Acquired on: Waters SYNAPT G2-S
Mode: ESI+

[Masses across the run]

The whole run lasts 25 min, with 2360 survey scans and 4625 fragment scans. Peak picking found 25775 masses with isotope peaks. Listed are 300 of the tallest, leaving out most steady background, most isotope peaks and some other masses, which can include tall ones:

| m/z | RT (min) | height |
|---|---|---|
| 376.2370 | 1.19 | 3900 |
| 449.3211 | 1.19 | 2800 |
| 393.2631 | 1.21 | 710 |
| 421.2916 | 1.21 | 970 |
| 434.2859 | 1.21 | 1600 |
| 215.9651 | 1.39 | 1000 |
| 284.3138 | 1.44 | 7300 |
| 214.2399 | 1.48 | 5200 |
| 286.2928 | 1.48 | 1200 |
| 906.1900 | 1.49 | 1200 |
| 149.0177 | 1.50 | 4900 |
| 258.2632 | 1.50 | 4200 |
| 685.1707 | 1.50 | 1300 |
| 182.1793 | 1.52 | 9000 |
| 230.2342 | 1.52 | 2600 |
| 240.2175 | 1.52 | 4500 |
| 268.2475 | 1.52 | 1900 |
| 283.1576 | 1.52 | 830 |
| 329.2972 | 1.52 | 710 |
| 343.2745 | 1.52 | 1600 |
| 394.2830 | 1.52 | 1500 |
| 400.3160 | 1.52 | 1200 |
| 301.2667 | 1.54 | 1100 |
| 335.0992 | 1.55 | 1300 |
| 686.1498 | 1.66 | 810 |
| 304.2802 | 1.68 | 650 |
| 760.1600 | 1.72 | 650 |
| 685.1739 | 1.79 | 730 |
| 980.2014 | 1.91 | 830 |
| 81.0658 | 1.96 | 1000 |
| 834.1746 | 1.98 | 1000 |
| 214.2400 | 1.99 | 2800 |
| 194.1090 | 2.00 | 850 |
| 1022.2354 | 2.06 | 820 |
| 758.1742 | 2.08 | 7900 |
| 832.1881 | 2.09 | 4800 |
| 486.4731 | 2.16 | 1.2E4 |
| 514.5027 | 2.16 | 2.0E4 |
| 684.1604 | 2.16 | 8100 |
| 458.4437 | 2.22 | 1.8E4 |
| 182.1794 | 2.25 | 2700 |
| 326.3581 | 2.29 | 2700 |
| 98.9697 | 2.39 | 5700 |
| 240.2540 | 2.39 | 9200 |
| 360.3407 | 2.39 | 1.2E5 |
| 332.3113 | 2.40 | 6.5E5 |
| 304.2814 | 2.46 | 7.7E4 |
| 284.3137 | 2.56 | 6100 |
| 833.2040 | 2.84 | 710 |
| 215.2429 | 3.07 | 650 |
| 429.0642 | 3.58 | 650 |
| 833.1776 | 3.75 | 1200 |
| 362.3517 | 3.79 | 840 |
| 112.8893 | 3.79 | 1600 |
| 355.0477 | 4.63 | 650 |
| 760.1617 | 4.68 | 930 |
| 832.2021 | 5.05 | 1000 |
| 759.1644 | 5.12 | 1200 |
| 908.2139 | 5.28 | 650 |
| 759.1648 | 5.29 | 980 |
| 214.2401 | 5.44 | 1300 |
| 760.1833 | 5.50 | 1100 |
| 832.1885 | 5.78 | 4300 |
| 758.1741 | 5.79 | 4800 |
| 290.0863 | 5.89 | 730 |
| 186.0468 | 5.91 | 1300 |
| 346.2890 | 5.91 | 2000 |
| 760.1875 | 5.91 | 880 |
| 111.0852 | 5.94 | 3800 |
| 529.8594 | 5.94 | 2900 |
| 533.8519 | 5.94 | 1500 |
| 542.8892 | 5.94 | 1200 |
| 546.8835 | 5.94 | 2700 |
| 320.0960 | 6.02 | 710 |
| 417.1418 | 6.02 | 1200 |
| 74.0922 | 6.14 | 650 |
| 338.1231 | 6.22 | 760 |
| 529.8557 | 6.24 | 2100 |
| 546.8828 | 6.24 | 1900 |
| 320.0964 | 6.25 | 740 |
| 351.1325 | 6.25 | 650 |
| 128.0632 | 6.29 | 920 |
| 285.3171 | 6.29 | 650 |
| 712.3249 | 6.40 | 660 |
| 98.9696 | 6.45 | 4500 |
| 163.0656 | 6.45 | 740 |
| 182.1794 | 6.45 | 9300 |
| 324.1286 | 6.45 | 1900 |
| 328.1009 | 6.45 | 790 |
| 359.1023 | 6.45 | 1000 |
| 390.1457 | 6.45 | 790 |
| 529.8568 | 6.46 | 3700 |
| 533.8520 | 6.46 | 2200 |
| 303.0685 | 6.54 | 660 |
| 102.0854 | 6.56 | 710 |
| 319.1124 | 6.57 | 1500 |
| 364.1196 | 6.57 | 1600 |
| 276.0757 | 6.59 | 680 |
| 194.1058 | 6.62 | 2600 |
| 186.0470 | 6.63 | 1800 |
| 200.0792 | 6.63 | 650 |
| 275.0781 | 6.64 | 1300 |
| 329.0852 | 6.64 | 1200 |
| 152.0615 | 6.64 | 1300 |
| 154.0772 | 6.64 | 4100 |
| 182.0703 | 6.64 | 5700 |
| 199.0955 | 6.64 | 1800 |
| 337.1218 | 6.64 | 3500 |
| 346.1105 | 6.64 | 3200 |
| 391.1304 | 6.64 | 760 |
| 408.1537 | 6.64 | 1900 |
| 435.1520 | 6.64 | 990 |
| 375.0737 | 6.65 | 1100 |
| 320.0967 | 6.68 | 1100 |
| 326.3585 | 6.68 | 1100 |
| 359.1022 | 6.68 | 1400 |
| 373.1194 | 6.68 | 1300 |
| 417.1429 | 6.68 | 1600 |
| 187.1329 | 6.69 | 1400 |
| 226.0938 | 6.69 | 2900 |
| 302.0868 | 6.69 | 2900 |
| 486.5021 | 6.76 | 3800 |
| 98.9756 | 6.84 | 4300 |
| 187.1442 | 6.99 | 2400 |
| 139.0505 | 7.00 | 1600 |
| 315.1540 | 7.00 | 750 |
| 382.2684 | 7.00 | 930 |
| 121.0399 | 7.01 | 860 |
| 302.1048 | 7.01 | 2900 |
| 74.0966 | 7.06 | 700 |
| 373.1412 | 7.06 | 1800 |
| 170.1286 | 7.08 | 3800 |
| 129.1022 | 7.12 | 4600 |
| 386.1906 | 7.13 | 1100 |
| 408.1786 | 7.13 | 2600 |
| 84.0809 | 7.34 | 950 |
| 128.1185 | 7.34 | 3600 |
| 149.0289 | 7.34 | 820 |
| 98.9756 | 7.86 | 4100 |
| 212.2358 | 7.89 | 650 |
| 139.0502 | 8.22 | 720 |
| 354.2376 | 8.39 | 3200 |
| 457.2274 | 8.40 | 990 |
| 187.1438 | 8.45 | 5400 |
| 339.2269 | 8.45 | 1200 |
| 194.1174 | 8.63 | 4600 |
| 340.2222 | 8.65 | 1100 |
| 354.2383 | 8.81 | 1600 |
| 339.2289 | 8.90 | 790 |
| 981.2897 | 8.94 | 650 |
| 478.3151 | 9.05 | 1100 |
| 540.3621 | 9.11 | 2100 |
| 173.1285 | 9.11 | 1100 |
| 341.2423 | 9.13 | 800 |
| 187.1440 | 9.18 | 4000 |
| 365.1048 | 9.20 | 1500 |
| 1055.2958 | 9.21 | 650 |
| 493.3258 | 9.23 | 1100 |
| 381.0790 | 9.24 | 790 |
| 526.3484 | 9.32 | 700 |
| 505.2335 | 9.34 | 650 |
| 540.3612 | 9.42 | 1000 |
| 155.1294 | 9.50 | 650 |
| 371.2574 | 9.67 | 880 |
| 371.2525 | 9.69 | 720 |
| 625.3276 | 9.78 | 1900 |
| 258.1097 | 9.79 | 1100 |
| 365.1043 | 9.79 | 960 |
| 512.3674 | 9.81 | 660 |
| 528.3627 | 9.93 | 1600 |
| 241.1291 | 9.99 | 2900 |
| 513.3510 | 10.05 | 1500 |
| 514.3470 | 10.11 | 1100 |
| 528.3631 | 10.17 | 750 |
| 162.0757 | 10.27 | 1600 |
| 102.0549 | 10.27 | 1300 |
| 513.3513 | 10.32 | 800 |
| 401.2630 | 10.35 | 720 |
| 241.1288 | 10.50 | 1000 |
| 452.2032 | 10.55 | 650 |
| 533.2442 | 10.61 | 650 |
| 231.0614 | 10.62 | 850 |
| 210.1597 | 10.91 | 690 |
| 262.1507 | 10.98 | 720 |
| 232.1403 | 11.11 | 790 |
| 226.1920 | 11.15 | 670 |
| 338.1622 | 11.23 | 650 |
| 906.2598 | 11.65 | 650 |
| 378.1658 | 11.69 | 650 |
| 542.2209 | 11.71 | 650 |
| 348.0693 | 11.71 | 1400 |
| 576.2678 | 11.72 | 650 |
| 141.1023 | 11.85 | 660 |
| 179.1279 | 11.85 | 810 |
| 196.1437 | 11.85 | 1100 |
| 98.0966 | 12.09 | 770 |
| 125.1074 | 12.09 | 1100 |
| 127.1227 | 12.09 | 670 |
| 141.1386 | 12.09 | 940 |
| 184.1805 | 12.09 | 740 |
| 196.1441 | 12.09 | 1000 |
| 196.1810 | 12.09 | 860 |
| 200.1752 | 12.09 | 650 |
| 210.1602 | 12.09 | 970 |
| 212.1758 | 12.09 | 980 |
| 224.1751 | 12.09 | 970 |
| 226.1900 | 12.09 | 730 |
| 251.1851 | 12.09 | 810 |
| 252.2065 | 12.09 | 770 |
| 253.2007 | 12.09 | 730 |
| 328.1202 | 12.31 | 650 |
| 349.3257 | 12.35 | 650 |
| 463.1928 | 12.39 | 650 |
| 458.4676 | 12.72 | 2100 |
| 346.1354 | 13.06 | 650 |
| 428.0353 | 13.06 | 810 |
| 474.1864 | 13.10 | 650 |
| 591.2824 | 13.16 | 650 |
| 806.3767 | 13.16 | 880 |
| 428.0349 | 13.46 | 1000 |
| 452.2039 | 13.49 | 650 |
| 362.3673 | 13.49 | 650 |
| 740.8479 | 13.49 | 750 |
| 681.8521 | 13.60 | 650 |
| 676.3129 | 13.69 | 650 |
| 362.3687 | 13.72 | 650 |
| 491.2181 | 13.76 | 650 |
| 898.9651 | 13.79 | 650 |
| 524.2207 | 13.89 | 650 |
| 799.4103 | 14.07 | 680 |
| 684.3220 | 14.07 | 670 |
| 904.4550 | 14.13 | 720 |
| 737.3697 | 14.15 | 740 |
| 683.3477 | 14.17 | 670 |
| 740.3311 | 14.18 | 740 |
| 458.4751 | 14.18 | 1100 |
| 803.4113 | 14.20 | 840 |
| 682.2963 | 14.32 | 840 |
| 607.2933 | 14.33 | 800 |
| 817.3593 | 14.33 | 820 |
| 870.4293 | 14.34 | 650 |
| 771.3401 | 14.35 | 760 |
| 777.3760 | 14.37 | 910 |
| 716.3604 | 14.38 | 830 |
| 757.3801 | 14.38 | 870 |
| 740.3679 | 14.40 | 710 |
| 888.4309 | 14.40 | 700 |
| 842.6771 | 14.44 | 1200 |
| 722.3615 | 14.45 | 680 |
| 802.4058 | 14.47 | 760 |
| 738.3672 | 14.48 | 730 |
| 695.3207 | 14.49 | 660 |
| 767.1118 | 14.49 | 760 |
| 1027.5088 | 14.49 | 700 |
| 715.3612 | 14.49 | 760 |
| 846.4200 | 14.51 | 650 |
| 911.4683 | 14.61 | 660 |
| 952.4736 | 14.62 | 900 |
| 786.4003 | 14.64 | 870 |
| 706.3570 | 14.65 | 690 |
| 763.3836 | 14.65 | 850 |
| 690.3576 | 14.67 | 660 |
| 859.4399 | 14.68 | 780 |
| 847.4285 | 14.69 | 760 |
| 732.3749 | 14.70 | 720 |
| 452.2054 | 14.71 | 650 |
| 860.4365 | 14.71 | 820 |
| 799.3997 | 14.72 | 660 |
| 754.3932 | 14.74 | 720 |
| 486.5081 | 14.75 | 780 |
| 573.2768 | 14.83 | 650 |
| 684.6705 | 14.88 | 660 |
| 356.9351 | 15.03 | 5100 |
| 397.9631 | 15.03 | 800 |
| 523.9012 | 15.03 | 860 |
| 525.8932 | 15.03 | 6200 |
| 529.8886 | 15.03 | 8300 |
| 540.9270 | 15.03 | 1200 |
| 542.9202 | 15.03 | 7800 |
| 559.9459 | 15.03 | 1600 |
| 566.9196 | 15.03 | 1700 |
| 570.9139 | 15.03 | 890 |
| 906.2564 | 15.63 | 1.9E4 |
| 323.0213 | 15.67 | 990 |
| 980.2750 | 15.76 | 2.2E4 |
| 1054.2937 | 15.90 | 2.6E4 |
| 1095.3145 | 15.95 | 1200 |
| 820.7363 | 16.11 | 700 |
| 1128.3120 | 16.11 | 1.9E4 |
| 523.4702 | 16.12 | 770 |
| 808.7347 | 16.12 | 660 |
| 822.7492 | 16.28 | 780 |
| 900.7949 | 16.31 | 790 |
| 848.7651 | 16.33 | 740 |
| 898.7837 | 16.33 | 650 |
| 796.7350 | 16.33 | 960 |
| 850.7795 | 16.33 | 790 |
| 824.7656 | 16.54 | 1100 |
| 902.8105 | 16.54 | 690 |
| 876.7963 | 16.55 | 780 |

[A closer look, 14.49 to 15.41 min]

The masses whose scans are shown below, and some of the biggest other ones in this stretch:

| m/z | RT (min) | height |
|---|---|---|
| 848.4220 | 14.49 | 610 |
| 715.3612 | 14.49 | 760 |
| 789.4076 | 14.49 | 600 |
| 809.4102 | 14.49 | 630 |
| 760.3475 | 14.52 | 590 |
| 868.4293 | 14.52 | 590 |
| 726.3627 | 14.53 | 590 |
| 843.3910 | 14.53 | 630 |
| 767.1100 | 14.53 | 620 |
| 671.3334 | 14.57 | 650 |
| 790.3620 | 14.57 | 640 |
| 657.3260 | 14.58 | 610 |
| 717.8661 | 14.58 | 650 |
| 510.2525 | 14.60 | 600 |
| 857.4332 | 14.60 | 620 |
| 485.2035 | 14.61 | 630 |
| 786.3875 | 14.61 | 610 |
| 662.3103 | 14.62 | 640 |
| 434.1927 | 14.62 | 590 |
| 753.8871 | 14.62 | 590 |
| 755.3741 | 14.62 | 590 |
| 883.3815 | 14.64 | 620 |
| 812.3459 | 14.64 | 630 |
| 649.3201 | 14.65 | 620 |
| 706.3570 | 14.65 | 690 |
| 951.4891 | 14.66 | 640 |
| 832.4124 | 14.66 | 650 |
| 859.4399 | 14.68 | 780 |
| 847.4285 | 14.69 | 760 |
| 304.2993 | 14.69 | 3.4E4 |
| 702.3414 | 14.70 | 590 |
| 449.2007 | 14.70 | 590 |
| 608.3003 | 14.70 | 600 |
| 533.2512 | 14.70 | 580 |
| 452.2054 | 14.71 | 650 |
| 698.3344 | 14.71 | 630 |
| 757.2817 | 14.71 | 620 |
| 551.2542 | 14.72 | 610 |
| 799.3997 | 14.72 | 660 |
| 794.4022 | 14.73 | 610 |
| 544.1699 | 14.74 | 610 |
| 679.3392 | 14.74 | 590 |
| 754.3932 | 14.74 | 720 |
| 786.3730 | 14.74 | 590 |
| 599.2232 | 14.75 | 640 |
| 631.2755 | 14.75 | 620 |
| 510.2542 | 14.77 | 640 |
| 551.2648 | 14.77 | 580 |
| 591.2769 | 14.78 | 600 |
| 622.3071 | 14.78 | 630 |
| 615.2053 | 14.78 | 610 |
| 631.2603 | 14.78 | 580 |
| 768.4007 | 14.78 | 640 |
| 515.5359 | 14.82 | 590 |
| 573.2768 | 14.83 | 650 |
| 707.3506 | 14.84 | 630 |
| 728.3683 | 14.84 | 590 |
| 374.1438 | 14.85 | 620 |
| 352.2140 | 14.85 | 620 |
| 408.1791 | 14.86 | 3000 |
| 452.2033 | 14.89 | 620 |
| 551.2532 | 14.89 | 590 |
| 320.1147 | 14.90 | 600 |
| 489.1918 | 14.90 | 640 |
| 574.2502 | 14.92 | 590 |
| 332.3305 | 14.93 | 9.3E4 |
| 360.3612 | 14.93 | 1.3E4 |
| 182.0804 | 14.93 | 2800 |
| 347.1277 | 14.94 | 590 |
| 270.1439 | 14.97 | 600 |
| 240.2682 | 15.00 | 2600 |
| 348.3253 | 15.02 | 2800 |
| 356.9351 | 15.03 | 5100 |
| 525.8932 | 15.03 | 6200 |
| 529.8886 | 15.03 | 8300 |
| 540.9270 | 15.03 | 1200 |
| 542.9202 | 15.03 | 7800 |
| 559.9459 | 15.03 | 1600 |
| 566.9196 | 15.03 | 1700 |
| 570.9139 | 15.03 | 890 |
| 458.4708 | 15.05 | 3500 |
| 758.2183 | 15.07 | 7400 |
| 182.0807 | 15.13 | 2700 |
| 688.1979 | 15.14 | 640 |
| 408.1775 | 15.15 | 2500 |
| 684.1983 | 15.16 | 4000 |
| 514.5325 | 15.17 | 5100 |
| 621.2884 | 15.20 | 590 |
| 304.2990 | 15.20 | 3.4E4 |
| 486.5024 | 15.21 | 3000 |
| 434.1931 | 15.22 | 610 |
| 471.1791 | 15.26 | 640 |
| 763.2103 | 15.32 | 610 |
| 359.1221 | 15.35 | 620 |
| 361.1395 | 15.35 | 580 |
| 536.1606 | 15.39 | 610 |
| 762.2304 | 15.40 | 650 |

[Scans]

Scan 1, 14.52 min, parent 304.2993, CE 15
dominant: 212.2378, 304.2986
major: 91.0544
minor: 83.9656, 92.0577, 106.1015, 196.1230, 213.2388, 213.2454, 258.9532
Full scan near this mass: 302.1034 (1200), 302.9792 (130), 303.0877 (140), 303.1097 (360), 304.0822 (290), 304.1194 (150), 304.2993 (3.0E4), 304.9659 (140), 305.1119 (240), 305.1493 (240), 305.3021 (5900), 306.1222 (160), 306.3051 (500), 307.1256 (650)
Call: Ion formula C21H38N+; adduct and structure open. Likely class: Benzene and substituted derivatives.
Peaks: 91.0544: C7H7+ | 212.2378: C14H30N+ loss of C7H8 | 304.2986: C21H38N+ (precursor)

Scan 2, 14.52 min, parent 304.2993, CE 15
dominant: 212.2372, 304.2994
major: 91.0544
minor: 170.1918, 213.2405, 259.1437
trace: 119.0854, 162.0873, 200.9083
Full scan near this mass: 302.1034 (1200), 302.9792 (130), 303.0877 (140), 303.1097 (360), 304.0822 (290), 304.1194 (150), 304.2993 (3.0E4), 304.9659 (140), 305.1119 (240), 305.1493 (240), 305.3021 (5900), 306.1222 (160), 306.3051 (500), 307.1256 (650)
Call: Ion formula C21H38N+; adduct and structure open. Likely class: Benzene and substituted derivatives. A better scan would help confirm this.
Peaks: 91.0544: C7H7+ | 119.0854: C9H11+ loss of C12H27N | 212.2372: C14H30N+ loss of C7H8 | 304.2994: C21H38N+ (precursor)

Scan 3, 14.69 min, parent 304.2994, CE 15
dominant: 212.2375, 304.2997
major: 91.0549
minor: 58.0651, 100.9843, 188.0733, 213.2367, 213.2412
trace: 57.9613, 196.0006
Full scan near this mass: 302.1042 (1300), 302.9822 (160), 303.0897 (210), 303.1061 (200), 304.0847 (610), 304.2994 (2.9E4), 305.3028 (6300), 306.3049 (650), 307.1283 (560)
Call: [M]+ of C21H38N; a weak lead is Benzododecinium, CCCCCCCCCCCC[N+](C)(C)Cc1ccccc1 or something close to it. Likely class: Benzene and substituted derivatives.
Peaks: 58.0651: C3H8N+ | 91.0549: C7H7+ | 212.2375: C14H30N+ loss of C7H8 | 304.2997: C21H38N+ (precursor)

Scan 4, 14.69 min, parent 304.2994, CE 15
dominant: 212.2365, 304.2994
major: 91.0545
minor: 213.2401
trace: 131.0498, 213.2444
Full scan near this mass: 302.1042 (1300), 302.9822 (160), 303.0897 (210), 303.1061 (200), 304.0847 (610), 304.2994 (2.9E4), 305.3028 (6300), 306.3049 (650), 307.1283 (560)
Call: [M]+ of C21H38N; a weak lead is Benzododecinium, CCCCCCCCCCCC[N+](C)(C)Cc1ccccc1 or something close to it. Likely class: Benzene and substituted derivatives. A better scan would help confirm this.
Peaks: 91.0545: C7H7+ | 212.2365: C14H30N+ loss of C7H8 | 304.2994: C21H38N+ (precursor)

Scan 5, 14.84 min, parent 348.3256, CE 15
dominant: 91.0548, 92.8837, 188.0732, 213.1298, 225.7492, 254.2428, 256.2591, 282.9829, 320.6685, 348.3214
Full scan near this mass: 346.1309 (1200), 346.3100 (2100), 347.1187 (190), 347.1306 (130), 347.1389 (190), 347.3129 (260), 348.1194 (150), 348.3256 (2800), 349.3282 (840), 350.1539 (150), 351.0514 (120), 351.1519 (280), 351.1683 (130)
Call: Ion formula probably C23H42NO+. The call may need more than this one scan. Much of the strong signal is not assigned to this ion.

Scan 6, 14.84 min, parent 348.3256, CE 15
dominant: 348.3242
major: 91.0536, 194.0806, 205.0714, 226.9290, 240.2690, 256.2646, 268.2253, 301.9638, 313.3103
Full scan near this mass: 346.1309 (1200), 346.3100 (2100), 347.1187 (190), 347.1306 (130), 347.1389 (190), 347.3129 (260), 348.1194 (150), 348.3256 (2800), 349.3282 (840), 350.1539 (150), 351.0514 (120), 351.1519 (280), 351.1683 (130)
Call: Ion formula probably C23H42NO+. The call may need more than this one scan. Much of the strong signal is not assigned to this ion.

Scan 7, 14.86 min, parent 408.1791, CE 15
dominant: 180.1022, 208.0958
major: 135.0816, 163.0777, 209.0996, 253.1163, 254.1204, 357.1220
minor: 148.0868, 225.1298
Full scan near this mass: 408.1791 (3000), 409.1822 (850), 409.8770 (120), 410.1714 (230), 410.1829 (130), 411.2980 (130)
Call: Candidate ion formulas, none certain: C16H30N3O7S+, score 0.11.

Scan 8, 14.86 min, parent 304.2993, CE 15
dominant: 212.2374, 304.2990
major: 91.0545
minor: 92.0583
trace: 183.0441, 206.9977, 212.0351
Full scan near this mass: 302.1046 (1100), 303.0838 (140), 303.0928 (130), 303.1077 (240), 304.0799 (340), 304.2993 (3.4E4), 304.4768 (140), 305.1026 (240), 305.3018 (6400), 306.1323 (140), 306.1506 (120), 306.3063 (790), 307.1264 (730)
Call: [M]+ of C21H38N; a weak lead is Benzododecinium, CCCCCCCCCCCC[N+](C)(C)Cc1ccccc1 or something close to it. Likely class: Benzene and substituted derivatives. A better scan would help confirm this.
Peaks: 91.0545: C7H7+ | 212.2374: C14H30N+ loss of C7H8 | 304.2990: C21H38N+ (precursor)

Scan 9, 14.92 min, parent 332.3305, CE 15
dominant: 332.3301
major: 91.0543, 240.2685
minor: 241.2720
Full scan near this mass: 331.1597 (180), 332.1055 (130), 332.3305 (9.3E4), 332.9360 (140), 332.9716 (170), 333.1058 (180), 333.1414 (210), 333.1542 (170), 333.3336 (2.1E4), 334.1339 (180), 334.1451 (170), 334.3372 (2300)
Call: [M]+ of C23H42N: Benzyl-dimethyl-tetradecylammonium, CCCCCCCCCCCCCC[N+](C)(C)Cc1ccccc1, or an isomer much like it. Likely class: Benzene and substituted derivatives. A better scan would help confirm this.
Peaks: 91.0543: C7H7+ | 240.2685: C16H34N+ loss of C7H8 | 332.3301: C23H42N+ (precursor)

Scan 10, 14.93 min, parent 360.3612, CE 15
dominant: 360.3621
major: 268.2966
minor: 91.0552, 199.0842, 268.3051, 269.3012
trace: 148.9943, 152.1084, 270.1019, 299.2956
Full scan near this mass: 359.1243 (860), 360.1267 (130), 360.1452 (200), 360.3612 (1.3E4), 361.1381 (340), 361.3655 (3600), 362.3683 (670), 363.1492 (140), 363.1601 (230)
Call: [M]+ of C25H46N; a weak lead is Cetalkonium, CCCCCCCCCCCCCCCC[N+](C)(C)Cc1ccccc1 or something close to it.

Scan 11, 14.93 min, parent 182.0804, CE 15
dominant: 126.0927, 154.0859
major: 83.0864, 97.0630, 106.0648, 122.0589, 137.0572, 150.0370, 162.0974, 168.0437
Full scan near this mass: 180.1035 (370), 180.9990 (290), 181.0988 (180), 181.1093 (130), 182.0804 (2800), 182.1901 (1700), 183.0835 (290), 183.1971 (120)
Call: Ion formula probably C9H12NO3+.
Peaks: 83.0864: C6H11+ loss of C3HNO3 | 97.0630: C6H9O+ loss of C3H3NO2 | 106.0648: C7H8N+ loss of C2H4O3 | 122.0589: C7H8NO+ loss of C2H4O2 | 126.0927: C7H12NO+ loss of C2O2 | 137.0572: C8H9O2+ loss of CH3NO | 154.0859: C8H12NO2+ loss of CO

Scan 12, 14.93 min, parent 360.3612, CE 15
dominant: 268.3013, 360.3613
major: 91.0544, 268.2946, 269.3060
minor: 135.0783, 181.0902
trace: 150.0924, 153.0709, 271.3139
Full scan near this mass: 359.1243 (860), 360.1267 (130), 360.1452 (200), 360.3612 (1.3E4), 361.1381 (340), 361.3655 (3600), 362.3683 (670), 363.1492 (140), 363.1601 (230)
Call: [M]+ of C25H46N; a weak lead is Cetalkonium, CCCCCCCCCCCCCCCC[N+](C)(C)Cc1ccccc1 or something close to it. Likely class: Benzene and substituted derivatives.
Peaks: 91.0544: C7H7+ | 268.3013: C18H38N+ loss of C7H8 | 360.3613: C25H46N+ (precursor)

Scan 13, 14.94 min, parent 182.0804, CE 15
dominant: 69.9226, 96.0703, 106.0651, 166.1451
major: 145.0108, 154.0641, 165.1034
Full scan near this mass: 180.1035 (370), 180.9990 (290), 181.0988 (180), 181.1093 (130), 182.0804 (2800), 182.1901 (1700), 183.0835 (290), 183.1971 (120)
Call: Ion formula probably C9H12NO3+. A better scan would help confirm this. Much of the strong signal is not assigned to this ion.

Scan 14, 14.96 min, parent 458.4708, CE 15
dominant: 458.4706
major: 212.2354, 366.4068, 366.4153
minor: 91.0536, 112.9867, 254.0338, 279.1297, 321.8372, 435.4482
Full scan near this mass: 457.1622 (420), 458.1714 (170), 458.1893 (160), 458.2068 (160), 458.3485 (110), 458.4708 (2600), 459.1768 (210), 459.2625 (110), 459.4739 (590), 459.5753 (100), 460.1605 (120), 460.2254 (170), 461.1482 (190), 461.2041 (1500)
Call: Ion C32H60N+, likely [M]+ of C32H60N; structure open.

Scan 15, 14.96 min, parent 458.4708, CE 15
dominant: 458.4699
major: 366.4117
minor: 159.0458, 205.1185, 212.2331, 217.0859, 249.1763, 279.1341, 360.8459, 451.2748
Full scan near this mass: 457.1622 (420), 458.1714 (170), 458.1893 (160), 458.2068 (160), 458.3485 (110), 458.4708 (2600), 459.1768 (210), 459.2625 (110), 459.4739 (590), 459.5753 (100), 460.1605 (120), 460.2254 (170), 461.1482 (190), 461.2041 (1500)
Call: Ion formula probably C32H60N+.

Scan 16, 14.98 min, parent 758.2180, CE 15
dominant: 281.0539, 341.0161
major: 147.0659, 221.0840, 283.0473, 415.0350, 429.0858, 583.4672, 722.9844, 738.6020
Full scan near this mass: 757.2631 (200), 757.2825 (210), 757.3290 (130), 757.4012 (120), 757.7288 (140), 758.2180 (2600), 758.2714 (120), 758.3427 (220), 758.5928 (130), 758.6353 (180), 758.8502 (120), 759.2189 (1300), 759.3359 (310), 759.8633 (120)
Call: Likely siloxane background ion. A better scan would help confirm this.

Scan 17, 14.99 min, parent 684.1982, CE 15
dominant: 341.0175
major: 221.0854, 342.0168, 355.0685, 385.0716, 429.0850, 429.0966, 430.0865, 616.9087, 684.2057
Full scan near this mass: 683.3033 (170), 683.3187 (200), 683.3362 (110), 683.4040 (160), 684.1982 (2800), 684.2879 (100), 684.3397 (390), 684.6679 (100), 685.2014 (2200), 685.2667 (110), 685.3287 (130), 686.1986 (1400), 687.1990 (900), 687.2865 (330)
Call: Likely siloxane background ion. A better scan would help confirm this.

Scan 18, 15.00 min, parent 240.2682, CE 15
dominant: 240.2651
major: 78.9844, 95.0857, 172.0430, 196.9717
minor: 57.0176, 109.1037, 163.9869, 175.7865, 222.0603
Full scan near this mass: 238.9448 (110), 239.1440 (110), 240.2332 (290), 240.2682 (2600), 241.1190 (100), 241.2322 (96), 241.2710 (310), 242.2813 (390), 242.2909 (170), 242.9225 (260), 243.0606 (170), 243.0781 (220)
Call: Ion formula C16H34N+; adduct and structure open. May be an in-source fragment.

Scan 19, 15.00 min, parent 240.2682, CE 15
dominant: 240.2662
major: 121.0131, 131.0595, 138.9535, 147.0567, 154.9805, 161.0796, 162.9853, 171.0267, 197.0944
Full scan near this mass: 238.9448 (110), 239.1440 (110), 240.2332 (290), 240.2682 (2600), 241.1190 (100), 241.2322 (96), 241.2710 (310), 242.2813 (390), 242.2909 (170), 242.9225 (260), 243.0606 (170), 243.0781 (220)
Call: Ion formula C16H34N+; adduct and structure open. May be an in-source fragment. Much of the strong signal is not assigned to this ion.

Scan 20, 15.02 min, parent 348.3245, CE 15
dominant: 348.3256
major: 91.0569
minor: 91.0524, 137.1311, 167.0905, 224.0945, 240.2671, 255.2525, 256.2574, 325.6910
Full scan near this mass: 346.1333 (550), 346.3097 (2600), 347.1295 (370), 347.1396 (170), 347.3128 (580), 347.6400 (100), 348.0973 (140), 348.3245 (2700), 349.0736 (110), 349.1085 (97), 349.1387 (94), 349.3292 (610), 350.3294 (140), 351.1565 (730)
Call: Ion formula probably C23H42NO+. The call may need more than this one scan.

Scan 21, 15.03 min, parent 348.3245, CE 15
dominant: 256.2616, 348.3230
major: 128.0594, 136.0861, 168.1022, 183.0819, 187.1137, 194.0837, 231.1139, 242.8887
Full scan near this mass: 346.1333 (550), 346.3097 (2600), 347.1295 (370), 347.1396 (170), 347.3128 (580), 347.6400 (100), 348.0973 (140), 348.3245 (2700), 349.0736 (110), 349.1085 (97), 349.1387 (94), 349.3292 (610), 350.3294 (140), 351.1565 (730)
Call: Ion formula probably C23H42NO+. The call may need more than this one scan. Much of the strong signal is not assigned to this ion.

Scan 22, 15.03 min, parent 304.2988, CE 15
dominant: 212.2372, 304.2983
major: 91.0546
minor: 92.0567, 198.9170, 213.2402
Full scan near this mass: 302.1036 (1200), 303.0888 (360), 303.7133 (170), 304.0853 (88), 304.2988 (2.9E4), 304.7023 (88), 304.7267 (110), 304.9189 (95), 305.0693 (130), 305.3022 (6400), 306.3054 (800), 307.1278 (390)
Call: [M]+ of C21H38N: Benzododecinium, CCCCCCCCCCCC[N+](C)(C)Cc1ccccc1, or an isomer much like it. Likely class: Benzene and substituted derivatives. A better scan would help confirm this.
Peaks: 91.0546: C7H7+ | 212.2372: C14H30N+ loss of C7H8 | 304.2983: C21H38N+ (precursor)

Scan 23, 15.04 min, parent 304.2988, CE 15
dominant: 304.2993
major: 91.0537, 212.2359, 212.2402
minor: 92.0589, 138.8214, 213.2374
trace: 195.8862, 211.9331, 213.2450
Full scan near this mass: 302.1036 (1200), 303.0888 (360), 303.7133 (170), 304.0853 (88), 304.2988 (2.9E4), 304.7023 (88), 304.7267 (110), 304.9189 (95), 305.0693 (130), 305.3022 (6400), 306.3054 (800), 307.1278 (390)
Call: [M]+ of C21H38N: Benzododecinium, CCCCCCCCCCCC[N+](C)(C)Cc1ccccc1, or an isomer much like it. Likely class: Benzene and substituted derivatives. A better scan would help confirm this.
Peaks: 91.0537: C7H7+ | 212.2359: C14H30N+ loss of C7H8 | 304.2993: C21H38N+ (precursor)

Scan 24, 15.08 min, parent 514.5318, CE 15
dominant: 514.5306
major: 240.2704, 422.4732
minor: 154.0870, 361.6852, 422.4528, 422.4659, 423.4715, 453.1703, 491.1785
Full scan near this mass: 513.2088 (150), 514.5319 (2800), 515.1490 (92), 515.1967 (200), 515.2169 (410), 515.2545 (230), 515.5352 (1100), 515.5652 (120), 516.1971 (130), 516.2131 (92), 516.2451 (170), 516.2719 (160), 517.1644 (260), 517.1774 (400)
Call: Precursor loses C3H9NO2 to 423.4715. Candidate ion formulas, none certain: C36H68N+, score 0.09.

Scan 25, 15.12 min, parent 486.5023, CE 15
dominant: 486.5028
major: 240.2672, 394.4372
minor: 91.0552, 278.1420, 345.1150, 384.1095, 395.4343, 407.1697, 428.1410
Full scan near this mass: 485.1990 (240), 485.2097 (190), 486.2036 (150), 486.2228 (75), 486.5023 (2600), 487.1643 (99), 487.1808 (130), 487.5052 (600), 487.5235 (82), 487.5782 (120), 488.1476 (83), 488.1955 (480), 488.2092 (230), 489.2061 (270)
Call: Ion formula probably C34H64N+. The call may need more than this one scan.

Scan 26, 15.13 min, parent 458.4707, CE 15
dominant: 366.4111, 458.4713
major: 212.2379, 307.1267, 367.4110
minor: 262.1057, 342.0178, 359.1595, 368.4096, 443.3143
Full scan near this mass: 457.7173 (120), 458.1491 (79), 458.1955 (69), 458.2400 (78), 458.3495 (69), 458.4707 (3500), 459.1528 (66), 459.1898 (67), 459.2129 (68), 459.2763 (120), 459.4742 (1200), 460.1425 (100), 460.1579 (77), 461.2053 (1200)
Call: [M]+ of C32H60N; a weak lead is benzyl-didodecyl-methylazanium, CCCCCCCCCCCC[N+](C)(CCCCCCCCCCCC)Cc1ccccc1 or something close to it.

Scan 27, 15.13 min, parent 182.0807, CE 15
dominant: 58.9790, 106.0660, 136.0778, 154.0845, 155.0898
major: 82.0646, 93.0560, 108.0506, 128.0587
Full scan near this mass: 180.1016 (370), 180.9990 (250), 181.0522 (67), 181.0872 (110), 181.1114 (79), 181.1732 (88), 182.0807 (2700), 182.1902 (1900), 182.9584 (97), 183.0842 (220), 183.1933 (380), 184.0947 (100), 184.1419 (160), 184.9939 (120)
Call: Ion formula probably C9H12NO3+.

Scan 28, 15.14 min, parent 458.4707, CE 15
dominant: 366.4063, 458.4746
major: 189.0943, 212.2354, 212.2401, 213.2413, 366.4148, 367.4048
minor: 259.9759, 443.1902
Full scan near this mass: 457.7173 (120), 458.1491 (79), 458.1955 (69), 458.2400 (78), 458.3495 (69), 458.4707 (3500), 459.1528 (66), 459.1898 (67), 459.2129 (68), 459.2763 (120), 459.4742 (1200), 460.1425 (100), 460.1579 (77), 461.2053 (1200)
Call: [M]+ of C32H60N; a weak lead is benzyl-didodecyl-methylazanium, CCCCCCCCCCCC[N+](C)(CCCCCCCCCCCC)Cc1ccccc1 or something close to it.

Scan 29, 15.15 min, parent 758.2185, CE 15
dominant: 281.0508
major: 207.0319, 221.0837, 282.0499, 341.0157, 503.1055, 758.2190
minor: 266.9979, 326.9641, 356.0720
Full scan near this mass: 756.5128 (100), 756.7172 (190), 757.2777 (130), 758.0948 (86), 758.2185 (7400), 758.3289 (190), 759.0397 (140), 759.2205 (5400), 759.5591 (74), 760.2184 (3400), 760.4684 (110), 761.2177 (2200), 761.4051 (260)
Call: Likely siloxane background ion.

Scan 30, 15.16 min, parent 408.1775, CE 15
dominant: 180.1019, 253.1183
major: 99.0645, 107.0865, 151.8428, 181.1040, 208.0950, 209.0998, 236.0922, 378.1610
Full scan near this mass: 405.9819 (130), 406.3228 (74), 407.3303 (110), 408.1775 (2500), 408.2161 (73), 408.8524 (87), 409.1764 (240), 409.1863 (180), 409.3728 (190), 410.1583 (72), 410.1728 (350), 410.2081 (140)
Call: Fragments with one fitting formula: 107.0865 C8H11+, 99.0645 C3H7N4+.

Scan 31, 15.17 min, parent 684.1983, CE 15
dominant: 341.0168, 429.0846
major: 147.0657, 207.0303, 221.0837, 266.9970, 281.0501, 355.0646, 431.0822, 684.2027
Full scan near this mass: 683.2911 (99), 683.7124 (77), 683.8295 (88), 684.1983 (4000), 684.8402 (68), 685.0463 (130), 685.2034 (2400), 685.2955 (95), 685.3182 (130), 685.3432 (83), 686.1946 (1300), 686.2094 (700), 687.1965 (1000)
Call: Likely siloxane background ion.

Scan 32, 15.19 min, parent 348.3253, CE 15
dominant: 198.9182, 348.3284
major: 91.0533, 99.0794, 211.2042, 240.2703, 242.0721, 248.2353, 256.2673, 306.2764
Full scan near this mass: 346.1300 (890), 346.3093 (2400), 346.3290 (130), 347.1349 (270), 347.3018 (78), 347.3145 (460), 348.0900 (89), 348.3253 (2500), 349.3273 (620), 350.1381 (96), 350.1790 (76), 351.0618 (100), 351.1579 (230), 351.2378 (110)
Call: Ion formula probably C23H42NO+. The call may need more than this one scan. Much of the strong signal is not assigned to this ion.

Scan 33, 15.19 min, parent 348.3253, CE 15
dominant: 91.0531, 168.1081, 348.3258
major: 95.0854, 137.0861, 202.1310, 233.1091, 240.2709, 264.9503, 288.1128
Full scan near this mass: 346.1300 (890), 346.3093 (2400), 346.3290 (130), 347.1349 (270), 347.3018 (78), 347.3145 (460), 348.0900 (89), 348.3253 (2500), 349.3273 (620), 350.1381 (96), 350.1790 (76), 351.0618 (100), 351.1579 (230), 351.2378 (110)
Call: Ion formula probably C23H42NO+. The call may need more than this one scan. Much of the strong signal is not assigned to this ion.

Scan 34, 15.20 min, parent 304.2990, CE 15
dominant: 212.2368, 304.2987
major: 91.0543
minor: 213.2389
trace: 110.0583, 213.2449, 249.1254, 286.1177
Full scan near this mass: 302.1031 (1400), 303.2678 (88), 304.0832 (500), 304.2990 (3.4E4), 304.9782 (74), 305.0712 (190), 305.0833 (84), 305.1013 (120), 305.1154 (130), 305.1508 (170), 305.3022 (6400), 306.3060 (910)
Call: [M]+ of C21H38N; a weak lead is Benzododecinium, CCCCCCCCCCCC[N+](C)(C)Cc1ccccc1 or something close to it. Likely class: Benzene and substituted derivatives. A better scan would help confirm this.
Peaks: 91.0543: C7H7+ | 212.2368: C14H30N+ loss of C7H8 | 304.2987: C21H38N+ (precursor)

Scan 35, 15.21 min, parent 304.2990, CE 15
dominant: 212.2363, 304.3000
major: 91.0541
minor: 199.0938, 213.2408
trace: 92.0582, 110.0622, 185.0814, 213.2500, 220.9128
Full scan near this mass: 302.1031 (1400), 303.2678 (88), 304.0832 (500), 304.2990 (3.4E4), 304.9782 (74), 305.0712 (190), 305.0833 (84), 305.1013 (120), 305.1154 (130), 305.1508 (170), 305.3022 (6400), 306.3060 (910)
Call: [M]+ of C21H38N; a weak lead is Benzododecinium, CCCCCCCCCCCC[N+](C)(C)Cc1ccccc1 or something close to it. Likely class: Benzene and substituted derivatives. A better scan would help confirm this.
Peaks: 91.0541: C7H7+ | 212.2363: C14H30N+ loss of C7H8 | 304.3000: C21H38N+ (precursor)

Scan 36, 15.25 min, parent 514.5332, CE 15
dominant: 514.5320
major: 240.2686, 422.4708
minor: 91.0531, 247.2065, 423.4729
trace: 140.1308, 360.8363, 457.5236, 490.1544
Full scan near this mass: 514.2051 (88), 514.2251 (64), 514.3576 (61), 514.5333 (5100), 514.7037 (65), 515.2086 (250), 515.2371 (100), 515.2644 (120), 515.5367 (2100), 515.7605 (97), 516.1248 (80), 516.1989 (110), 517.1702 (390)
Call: Ion formula probably C36H68N+.
Peaks: 91.0531: C7H7+ | 240.2686: C16H34N+ | 422.4708: C29H60N+ loss of C7H8 | 514.5320: C36H68N+ (precursor)
Structure candidates for C36H68N [M]+, most likely first: benzyl-methyl-di(tetradecyl)azanium, CCCCCCCCCCCCCC[N+](C)(CCCCCCCCCCCCCC)Cc1ccccc1: 0.38 | none of these: 0.62

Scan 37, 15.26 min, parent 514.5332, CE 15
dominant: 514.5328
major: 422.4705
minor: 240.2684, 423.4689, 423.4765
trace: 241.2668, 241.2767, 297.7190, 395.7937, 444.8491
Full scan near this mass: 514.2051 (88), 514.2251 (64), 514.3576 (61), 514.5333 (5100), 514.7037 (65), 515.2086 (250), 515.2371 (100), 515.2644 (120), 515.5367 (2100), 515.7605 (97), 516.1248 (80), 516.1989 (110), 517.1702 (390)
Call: Ion formula probably C36H68N+.
Peaks: 240.2684: C16H34N+ | 422.4705: C29H60N+ loss of C7H8 | 514.5328: C36H68N+ (precursor)
Structure candidates for C36H68N [M]+, most likely first: benzyl-methyl-di(tetradecyl)azanium, CCCCCCCCCCCCCC[N+](C)(CCCCCCCCCCCCCC)Cc1ccccc1: 0.29 | none of these: 0.71

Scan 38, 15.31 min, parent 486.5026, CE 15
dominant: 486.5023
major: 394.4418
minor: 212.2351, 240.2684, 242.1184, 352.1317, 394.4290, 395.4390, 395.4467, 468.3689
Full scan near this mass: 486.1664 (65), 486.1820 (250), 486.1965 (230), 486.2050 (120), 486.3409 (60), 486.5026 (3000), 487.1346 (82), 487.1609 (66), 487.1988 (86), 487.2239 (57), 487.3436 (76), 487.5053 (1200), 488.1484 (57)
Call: Ion formula probably C34H64N+. The call may need more than this one scan.

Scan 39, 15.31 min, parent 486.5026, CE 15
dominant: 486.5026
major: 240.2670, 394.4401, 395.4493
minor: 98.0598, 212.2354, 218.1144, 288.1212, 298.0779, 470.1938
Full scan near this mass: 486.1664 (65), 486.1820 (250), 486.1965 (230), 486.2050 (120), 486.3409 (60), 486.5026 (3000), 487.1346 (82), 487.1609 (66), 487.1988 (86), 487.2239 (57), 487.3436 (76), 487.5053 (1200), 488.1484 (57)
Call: Candidate ion formulas, none certain: C34H64N+, score 0.26.

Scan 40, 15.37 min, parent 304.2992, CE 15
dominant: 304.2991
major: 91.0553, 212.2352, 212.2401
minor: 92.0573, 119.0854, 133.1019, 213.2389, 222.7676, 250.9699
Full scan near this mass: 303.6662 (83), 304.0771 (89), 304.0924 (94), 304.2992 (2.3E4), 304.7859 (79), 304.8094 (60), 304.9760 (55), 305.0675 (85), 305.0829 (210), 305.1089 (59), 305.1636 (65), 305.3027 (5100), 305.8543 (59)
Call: [M]+ of C21H38N; a weak lead is Benzododecinium, CCCCCCCCCCCC[N+](C)(C)Cc1ccccc1 or something close to it. Likely class: Benzene and substituted derivatives.
Peaks: 91.0553: C7H7+ | 119.0854: C9H11+ loss of C12H27N | 133.1019: C10H13+ loss of C11H25N | 212.2352: C14H30N+ loss of C7H8 | 304.2991: C21H38N+ (precursor)

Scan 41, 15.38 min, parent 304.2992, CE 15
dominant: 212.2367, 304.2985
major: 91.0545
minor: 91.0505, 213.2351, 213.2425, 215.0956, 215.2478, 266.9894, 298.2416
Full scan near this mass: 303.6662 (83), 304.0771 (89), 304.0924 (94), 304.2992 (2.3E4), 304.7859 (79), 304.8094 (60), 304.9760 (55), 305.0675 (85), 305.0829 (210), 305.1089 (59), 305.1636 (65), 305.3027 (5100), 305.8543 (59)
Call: [M]+ of C21H38N; a weak lead is Benzododecinium, CCCCCCCCCCCC[N+](C)(C)Cc1ccccc1 or something close to it. Likely class: Benzene and substituted derivatives. A better scan would help confirm this.
Peaks: 91.0545: C7H7+ | 212.2367: C14H30N+ loss of C7H8 | 304.2985: C21H38N+ (precursor)

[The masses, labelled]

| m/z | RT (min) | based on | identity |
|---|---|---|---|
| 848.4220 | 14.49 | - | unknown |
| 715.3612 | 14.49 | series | likely a PEG-type polymer or detergent, one of a series with steps of C2H4O |
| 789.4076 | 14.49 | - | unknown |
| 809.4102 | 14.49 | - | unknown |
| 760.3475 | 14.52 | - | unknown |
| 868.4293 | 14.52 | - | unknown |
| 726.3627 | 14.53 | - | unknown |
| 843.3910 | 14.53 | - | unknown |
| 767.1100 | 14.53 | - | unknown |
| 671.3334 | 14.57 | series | likely a PEG-type polymer or detergent, one of a series with steps of C2H4O |
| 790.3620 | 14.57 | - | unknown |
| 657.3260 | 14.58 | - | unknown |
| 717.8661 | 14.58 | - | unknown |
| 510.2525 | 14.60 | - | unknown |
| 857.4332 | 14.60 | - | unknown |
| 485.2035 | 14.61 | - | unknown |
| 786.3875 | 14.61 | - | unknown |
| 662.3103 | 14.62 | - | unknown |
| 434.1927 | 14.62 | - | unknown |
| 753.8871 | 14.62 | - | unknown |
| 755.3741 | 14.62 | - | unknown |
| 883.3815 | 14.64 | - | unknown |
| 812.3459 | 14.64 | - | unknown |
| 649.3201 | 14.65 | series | likely a PEG-type polymer or detergent, one of a series with steps of C2H4O |
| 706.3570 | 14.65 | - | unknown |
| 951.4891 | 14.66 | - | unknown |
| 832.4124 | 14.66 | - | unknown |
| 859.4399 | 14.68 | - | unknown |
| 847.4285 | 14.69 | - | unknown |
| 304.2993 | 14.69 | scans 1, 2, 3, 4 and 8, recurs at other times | tentatively Benzododecinium or an isomer, C21H38N [M]+, usually a lab contaminant (perhaps background, or a peak's tail) |
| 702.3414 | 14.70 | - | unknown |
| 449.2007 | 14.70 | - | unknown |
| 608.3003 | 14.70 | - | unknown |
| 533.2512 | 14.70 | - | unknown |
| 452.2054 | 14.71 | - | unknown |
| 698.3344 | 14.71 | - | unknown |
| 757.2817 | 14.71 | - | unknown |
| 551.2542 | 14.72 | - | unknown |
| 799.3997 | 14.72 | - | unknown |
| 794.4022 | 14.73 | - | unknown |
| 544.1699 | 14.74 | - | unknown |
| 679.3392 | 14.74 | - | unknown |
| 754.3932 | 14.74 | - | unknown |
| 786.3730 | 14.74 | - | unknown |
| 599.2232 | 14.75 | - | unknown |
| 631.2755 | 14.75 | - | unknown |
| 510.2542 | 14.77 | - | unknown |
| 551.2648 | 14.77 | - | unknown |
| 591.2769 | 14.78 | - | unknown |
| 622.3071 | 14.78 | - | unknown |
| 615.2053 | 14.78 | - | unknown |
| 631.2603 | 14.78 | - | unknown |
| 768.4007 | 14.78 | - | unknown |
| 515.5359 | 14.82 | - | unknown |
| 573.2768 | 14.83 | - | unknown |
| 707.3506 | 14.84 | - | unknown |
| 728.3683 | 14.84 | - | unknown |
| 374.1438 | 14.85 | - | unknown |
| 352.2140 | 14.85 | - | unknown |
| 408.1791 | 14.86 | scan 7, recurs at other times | unknown (perhaps background, or a peak's tail) |
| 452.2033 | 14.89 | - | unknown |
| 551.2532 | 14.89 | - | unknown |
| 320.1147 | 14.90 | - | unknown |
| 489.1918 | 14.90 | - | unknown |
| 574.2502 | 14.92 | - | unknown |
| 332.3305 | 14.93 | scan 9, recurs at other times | likely Benzyl-dimethyl-tetradecylammonium or an isomer, C23H42N [M]+, usually a lab contaminant (perhaps background, or a peak's tail) |
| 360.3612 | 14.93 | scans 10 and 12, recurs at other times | tentatively Cetalkonium or an isomer, C25H46N [M]+, usually a lab contaminant (perhaps background, or a peak's tail) |
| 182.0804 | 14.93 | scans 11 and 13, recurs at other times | tentatively C9H12NO3+ (perhaps background, or a peak's tail) |
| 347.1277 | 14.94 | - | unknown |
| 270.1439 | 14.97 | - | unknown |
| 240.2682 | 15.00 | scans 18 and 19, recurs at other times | probably C16H34N+ (perhaps background, or a peak's tail) |
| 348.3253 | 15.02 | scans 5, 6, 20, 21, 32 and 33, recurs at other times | tentatively C23H42NO+ (the spectrum may be mixed) (perhaps background, or a peak's tail) |
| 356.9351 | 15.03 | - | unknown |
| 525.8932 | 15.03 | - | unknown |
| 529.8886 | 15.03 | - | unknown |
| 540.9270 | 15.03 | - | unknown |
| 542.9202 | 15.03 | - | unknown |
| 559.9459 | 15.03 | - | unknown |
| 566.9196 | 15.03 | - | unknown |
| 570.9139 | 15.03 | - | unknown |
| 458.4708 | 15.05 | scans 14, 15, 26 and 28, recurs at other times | tentatively benzyl-didodecyl-methylazanium or an isomer, C32H60N [M]+, usually a lab contaminant (perhaps background, or a peak's tail) |
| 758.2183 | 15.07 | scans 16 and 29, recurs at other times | probably a siloxane background ion (perhaps background, or a peak's tail) |
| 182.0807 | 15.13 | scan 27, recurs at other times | tentatively C9H12NO3+ (perhaps background, or a peak's tail) |
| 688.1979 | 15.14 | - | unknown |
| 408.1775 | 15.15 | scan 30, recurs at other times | unknown (perhaps background, or a peak's tail) |
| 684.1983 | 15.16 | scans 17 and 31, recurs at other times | probably a siloxane background ion (perhaps background, or a peak's tail) |
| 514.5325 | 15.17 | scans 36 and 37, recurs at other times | tentatively C36H68N+ (perhaps background, or a peak's tail) |
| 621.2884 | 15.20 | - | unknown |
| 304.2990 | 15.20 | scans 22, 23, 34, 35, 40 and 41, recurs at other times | likely Benzododecinium or an isomer, C21H38N [M]+, usually a lab contaminant (perhaps background, or a peak's tail) |
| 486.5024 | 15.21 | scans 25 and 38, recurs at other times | tentatively C34H64N+ (perhaps background, or a peak's tail) |
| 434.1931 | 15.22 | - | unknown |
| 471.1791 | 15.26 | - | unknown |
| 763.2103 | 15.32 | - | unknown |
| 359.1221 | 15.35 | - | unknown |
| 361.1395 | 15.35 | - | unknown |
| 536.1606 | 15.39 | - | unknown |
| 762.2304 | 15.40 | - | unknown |